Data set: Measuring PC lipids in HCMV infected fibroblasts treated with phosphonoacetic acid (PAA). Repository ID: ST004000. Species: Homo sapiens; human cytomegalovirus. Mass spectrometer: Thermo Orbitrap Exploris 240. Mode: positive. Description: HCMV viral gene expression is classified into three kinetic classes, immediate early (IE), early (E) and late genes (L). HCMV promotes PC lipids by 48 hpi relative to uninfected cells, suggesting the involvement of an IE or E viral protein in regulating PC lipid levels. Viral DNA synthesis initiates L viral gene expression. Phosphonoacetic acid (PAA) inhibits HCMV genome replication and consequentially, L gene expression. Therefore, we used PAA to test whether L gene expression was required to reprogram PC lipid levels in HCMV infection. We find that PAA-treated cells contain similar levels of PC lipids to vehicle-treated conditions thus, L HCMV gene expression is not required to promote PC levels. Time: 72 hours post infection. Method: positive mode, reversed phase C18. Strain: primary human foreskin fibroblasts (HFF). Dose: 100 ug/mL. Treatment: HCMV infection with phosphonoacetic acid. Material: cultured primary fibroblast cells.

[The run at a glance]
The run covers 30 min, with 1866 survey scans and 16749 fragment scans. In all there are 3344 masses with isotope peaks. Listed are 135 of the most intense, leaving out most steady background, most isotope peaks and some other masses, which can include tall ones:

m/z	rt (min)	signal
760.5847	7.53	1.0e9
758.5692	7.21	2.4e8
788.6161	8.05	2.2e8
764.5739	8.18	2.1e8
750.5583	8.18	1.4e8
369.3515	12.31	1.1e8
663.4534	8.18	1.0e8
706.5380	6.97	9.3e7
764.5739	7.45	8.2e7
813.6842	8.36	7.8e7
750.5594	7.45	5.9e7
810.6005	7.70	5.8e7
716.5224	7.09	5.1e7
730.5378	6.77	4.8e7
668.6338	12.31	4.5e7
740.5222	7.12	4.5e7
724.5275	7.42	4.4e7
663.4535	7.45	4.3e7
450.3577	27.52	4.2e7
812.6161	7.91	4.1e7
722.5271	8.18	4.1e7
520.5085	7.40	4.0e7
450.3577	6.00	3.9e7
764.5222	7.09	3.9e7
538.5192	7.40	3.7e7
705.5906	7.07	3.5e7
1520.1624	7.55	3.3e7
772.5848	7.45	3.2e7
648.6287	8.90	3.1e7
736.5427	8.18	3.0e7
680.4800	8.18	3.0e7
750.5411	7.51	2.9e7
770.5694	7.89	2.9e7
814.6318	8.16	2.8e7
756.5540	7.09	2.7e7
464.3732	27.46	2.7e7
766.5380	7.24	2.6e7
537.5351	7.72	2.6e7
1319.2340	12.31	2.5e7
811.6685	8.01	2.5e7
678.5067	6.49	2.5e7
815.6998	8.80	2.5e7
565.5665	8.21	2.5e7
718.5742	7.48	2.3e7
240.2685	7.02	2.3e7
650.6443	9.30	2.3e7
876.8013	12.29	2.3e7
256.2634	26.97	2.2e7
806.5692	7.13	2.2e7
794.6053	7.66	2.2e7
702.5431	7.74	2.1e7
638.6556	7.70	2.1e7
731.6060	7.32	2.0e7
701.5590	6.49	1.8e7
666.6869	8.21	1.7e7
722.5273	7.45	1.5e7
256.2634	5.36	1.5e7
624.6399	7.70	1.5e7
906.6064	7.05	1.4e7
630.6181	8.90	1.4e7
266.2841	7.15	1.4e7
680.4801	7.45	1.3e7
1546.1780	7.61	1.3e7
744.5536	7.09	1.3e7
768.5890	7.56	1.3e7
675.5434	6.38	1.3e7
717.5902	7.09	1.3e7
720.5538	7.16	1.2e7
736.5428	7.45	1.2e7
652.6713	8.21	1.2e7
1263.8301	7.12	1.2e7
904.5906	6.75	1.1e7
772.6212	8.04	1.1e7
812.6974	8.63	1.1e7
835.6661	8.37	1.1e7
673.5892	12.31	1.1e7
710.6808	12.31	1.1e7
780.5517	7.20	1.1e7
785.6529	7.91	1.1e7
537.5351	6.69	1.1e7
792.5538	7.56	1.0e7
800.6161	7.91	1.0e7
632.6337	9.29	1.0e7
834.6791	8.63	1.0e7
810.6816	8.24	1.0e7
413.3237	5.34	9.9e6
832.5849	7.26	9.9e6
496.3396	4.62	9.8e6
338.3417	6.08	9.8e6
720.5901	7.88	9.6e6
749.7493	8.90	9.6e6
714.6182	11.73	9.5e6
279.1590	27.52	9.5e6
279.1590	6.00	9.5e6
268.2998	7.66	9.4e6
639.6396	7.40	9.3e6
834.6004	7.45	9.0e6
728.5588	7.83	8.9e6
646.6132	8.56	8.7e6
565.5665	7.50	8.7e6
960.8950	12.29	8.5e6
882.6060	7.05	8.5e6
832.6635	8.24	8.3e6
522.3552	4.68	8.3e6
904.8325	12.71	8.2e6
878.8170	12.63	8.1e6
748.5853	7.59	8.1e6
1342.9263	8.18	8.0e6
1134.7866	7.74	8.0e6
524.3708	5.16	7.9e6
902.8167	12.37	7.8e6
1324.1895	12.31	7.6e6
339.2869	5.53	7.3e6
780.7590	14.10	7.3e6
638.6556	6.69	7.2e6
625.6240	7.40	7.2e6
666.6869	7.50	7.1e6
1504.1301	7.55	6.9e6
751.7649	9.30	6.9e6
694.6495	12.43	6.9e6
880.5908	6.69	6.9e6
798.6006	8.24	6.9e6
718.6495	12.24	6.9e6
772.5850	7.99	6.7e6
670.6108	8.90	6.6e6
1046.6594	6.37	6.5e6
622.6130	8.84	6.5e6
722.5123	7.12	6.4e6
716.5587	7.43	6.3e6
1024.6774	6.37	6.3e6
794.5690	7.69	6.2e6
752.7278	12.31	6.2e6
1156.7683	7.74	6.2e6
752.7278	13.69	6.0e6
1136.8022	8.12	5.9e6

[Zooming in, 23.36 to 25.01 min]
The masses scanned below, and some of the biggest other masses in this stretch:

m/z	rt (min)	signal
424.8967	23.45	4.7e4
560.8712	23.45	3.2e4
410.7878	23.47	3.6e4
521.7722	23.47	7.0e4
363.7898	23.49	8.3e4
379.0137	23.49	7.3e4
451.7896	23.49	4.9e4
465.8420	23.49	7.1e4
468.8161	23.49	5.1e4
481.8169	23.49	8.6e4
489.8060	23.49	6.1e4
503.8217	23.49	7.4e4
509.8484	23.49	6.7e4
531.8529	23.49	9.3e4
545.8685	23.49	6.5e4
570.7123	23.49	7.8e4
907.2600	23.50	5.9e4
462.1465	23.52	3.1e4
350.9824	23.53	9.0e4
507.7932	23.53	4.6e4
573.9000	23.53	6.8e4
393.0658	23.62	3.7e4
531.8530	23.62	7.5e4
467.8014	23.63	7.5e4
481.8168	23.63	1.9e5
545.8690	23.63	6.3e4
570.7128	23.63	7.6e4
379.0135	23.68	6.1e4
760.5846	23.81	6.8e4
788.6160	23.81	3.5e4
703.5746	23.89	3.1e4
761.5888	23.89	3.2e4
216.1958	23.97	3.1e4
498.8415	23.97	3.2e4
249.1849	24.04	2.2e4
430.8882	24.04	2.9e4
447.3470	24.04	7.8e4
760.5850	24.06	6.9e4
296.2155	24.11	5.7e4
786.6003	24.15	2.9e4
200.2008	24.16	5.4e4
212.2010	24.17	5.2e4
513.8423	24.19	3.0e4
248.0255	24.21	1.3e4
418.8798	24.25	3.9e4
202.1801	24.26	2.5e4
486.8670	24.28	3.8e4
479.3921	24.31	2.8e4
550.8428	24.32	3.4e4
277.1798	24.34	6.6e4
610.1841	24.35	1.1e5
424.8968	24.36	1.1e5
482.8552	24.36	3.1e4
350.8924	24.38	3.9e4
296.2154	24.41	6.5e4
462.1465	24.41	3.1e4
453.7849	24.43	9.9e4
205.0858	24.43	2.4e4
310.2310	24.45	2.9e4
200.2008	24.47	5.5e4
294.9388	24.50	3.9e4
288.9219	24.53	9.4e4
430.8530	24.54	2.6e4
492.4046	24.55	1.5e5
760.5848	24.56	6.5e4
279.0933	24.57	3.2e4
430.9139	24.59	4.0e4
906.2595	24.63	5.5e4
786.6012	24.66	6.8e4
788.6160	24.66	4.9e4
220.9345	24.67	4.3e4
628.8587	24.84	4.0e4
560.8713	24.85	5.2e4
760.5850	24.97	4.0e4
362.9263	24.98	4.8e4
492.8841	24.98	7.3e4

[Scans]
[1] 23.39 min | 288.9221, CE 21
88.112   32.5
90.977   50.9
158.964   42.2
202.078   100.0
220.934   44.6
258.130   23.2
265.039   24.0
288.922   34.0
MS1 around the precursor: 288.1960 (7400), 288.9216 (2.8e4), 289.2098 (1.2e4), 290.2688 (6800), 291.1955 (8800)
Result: Likely inorganic or metal-containing ion.

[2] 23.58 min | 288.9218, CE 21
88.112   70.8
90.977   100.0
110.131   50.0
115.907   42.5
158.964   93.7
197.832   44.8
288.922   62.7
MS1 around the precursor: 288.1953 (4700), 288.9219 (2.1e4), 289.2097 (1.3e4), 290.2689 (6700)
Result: Likely inorganic or metal-containing ion.

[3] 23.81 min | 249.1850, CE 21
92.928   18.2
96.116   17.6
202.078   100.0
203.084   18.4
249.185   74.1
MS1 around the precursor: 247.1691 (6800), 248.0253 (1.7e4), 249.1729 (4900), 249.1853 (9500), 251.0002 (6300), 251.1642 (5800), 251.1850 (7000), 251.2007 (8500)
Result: Ion formula probably C16H25O2+. Some main peaks are unassigned, so the spectrum may be mixed.

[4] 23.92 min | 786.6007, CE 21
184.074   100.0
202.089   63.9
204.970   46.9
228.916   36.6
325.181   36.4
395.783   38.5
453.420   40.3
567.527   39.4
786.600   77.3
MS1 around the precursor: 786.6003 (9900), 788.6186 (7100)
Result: [M+H]+ of PC 36:2, C44H84NO8P (rule-based lipid annotation).
Peak assignments: 184.074: C5H15NO4P+; 325.181: C17H28NO3P+•; 786.600: C44H85NO8P+ precursor

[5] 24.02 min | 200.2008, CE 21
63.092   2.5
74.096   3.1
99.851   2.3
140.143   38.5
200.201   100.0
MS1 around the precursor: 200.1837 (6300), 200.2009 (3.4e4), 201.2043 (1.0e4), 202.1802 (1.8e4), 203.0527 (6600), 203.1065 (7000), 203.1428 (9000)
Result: The ion is C12H26NO+.
Peak assignments: 74.096: C4H12N+; 140.143: C9H18N+; 200.201: C12H26NO+ precursor

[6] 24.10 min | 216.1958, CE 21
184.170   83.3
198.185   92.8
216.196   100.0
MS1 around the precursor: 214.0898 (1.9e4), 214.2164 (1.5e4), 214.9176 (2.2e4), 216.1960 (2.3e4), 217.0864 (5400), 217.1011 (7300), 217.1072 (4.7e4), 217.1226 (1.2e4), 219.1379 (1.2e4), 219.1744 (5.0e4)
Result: Likely formula C12H25NO2 ([M+H]+, ion C12H26NO2+).
Peak assignments: 184.170: C11H22NO+; 198.185: C12H24NO+; 216.196: C12H26NO2+ precursor

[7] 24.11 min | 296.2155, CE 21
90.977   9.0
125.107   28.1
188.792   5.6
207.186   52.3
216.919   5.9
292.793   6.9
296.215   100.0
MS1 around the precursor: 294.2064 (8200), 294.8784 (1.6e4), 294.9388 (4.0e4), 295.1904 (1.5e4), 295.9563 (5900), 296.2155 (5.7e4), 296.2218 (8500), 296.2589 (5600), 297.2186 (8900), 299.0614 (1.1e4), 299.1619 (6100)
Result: Formula candidates: C16H30N3S+, score 0.46.

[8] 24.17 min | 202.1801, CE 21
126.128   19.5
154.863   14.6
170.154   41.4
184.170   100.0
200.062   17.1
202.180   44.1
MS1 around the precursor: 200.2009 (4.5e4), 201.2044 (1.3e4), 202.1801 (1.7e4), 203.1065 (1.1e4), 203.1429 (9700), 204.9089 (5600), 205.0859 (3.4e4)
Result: Likely formula C11H23NO2 ([M+H]+, ion C11H24NO2+).
Peak assignments: 126.128: C8H16N+; 170.154: C10H20NO+; 184.170: C11H22NO+; 202.180: C11H24NO2+ precursor

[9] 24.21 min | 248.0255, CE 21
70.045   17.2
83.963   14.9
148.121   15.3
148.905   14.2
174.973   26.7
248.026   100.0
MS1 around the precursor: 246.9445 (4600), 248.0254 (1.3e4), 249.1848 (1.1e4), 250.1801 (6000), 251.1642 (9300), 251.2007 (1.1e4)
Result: Likely inorganic or metal-containing ion.

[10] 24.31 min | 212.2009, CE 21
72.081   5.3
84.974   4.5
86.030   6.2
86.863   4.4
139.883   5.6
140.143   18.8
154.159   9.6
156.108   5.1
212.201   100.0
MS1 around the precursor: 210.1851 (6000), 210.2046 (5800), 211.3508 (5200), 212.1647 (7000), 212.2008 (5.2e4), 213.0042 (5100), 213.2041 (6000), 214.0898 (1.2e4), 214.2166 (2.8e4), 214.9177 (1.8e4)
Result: The ion is C13H26NO+.
Peak assignments: 72.081: C4H10N+; 140.143: C9H18N+; 154.159: C10H20N+; 212.201: C13H26NO+ precursor

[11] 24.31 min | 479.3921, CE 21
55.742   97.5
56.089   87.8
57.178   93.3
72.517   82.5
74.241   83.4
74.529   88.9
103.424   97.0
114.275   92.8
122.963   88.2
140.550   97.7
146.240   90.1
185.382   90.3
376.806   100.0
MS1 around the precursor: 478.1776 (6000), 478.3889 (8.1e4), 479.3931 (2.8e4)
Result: Ion formula probably C29H52NO4+. The selected precursor is its M+1 isotope peak.

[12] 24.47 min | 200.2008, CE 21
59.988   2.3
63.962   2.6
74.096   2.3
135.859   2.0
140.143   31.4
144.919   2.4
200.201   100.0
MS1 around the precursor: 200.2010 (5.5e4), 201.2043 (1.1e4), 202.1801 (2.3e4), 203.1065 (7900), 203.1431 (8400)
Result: The ion is C12H26NO+.
Peak assignments: 74.096: C4H12N+; 140.143: C9H18N+; 200.201: C12H26NO+ precursor

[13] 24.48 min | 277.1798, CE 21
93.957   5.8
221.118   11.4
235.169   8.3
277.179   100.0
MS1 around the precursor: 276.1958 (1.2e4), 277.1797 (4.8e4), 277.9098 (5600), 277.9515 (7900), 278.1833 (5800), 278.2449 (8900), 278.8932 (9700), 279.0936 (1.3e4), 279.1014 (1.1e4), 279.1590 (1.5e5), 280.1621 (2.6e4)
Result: The ion is C17H25O3+.
Peak assignments: 221.118: C13H17O3+; 235.169: C15H23O2+; 277.179: C17H25O3+ precursor

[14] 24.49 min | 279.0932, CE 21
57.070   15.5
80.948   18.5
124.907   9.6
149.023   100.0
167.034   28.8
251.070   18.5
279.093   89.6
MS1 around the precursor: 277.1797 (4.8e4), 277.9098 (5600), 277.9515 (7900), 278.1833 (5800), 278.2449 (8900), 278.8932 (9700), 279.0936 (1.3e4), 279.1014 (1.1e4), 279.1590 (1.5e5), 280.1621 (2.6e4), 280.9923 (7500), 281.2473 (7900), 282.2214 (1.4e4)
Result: Ion formula probably C18H16OP+. This spectrum alone may not be enough to confirm it. Some main peaks are unassigned, so the spectrum may be mixed. The spectrum may be mixed.

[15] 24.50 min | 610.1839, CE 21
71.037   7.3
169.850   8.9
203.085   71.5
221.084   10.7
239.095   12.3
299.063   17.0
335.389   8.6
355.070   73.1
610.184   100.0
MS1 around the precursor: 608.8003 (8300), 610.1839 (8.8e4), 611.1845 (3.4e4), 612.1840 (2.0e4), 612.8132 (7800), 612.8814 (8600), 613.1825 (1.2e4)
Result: Likely siloxane background ion.

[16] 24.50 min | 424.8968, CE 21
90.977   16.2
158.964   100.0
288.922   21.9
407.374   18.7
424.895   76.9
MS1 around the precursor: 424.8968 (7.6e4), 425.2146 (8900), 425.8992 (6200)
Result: Likely inorganic or metal-containing ion.

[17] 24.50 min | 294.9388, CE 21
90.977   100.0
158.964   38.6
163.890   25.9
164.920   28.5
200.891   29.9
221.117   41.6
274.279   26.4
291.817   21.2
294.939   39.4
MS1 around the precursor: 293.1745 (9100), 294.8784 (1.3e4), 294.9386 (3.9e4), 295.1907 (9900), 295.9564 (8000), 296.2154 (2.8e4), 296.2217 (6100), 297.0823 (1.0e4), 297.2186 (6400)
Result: Likely salt cluster ion.

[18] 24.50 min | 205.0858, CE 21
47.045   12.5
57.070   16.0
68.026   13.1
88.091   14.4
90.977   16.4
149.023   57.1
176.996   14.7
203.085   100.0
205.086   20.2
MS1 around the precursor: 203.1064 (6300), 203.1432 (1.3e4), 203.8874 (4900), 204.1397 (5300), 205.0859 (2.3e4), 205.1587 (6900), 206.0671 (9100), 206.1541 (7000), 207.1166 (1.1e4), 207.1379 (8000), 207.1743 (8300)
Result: Ion formula probably C12H13O3+.

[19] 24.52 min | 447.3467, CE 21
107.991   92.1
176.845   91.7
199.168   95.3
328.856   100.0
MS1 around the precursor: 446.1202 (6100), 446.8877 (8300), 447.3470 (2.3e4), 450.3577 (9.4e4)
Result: Ion formula probably C28H47O4+. Some main peaks are unassigned, so the spectrum may be mixed.

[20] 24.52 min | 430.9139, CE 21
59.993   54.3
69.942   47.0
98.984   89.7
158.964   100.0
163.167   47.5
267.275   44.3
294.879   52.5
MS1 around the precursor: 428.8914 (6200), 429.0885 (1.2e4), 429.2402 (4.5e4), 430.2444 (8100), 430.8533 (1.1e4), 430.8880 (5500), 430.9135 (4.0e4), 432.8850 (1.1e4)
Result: Likely salt cluster ion.

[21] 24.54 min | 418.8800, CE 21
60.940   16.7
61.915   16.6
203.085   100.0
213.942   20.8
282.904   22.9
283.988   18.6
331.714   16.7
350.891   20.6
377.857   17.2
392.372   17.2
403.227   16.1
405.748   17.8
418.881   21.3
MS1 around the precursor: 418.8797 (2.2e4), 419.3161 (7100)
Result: Likely inorganic or metal-containing ion.

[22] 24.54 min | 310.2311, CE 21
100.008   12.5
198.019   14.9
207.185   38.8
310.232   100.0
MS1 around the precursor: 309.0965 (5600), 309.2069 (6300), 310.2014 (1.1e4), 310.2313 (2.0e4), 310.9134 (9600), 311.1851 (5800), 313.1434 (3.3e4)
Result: Tentatively N,N'-dicyclohexylthiomorpholine-4-carboximidamide, C1CCC(N=C(NC2CCCCC2)N2CCSCC2)CC1 (C17H31N3S, [M+H]+). A better scan would help confirm this. The spectrum may be mixed.
Peak assignments: 207.185: C13H23N2+; 310.232: C17H32N3S+ precursor
Candidates for C17H31N3S [M+H]+, with the chance of each: N,N'-dicyclohexylthiomorpholine-4-carboximidamide, C1CCC(N=C(NC2CCCCC2)N2CCSCC2)CC1 0.52; none of these 0.48

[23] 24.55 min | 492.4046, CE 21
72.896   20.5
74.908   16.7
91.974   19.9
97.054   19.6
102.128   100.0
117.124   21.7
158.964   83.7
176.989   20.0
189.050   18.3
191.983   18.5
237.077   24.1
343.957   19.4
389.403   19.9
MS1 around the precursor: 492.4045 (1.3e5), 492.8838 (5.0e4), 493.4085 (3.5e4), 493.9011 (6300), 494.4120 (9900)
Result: Ion formula probably C30H54NO4+. A better scan would help confirm this. Some main peaks are unassigned, so the spectrum may be mixed.

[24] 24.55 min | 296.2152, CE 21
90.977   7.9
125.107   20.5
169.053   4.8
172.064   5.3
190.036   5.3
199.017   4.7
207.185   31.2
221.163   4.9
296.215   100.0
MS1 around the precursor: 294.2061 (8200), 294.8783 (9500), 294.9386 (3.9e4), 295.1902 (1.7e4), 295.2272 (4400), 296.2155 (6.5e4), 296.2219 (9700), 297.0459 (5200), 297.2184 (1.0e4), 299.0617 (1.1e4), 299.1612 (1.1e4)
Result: Formula candidates: C16H30N3S+, score 0.15.

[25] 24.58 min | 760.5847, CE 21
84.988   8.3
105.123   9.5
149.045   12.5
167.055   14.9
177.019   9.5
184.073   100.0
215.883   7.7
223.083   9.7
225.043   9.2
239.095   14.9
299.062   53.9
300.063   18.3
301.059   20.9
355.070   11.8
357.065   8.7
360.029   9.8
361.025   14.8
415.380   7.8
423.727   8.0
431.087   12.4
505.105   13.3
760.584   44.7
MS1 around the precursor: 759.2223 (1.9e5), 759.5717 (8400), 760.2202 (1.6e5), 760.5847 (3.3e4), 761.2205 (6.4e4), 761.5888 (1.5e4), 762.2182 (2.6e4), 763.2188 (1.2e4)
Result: Likely formula C42H82NO8P ([M+H]+, ion C42H83NO8P+). The spectrum may be mixed.

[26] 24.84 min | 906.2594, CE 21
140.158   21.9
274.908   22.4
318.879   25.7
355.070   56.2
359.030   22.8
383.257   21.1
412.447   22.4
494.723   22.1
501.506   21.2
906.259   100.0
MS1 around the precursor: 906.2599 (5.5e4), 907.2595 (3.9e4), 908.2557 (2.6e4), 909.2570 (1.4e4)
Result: Likely siloxane background ion. A better scan would help confirm this.

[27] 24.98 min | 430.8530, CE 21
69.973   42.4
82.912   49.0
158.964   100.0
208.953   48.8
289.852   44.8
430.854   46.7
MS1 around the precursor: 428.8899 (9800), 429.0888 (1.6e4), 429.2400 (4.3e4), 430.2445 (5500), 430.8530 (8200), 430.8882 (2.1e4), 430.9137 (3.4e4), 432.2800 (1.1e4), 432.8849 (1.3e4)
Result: Likely inorganic or metal-containing ion. The spectrum may be mixed.

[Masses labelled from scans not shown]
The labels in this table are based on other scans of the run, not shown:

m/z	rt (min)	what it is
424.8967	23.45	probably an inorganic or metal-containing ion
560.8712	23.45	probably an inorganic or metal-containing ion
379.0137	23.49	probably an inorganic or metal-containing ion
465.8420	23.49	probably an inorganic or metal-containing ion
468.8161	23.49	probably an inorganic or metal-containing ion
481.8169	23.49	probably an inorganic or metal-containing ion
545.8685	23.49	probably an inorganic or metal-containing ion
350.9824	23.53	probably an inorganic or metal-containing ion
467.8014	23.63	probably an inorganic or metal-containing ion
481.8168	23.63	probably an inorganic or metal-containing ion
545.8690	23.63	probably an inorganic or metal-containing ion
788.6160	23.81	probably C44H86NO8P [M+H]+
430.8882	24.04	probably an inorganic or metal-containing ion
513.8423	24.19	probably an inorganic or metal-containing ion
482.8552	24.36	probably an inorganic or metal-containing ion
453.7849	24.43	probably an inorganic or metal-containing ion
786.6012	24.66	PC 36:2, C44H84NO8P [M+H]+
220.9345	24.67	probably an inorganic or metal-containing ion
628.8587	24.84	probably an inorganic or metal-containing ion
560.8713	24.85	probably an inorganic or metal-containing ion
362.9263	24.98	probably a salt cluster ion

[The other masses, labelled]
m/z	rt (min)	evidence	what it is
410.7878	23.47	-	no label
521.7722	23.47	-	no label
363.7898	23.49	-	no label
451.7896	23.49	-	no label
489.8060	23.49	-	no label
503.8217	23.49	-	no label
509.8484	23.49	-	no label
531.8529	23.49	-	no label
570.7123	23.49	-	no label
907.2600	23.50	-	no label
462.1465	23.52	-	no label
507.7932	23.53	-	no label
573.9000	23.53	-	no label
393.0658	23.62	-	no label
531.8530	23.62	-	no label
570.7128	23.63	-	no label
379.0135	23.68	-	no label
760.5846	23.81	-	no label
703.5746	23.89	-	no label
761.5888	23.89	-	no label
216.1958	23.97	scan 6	probably C12H25NO2 [M+H]+
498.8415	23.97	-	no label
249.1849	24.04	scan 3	tentatively C16H25O2+ (the spectrum may be mixed)
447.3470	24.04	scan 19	tentatively C28H47O4+ (the spectrum may be mixed)
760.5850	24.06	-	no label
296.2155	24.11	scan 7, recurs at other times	no label (perhaps background, or a peak's tail)
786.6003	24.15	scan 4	PC 36:2, C44H84NO8P [M+H]+
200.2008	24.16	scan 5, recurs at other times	C12H26NO+ (perhaps background, or a peak's tail)
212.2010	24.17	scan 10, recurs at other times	C13H26NO+ (perhaps background, or a peak's tail)
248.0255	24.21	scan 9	probably an inorganic or metal-containing ion
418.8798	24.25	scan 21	probably an inorganic or metal-containing ion
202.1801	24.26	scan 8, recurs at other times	probably C11H23NO2 [M+H]+ (perhaps background, or a peak's tail)
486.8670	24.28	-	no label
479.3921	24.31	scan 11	perhaps an isotope peak of C29H52NO4+
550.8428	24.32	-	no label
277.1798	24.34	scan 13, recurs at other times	C17H25O3+ (perhaps background, or a peak's tail)
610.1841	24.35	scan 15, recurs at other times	probably a siloxane background ion (perhaps background, or a peak's tail)
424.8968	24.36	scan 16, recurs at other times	probably an inorganic or metal-containing ion (perhaps background, or a peak's tail)
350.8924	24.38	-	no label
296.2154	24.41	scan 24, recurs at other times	no label (perhaps background, or a peak's tail)
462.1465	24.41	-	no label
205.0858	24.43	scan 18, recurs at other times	tentatively C12H13O3+ (perhaps background, or a peak's tail)
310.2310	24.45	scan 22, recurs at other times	tentatively N,N'-dicyclohexylthiomorpholine-4-carboximidamide, C17H31N3S [M+H]+ (the spectrum may be mixed) (perhaps background, or a peak's tail)
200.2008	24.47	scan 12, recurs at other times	C12H26NO+ (perhaps background, or a peak's tail)
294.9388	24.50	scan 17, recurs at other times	probably a salt cluster ion (perhaps background, or a peak's tail)
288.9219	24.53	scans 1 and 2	probably an inorganic or metal-containing ion
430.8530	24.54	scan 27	probably an inorganic or metal-containing ion
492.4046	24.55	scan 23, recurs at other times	tentatively C30H54NO4+ (the spectrum may be mixed) (perhaps background, or a peak's tail)
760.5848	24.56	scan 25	probably C42H82NO8P [M+H]+ (the spectrum may be mixed)
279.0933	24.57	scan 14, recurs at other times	tentatively C18H16OP+ (the spectrum may be mixed) (perhaps background, or a peak's tail)
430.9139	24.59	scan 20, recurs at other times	probably a salt cluster ion (perhaps background, or a peak's tail)
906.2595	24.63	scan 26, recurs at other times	probably a siloxane background ion (perhaps background, or a peak's tail)
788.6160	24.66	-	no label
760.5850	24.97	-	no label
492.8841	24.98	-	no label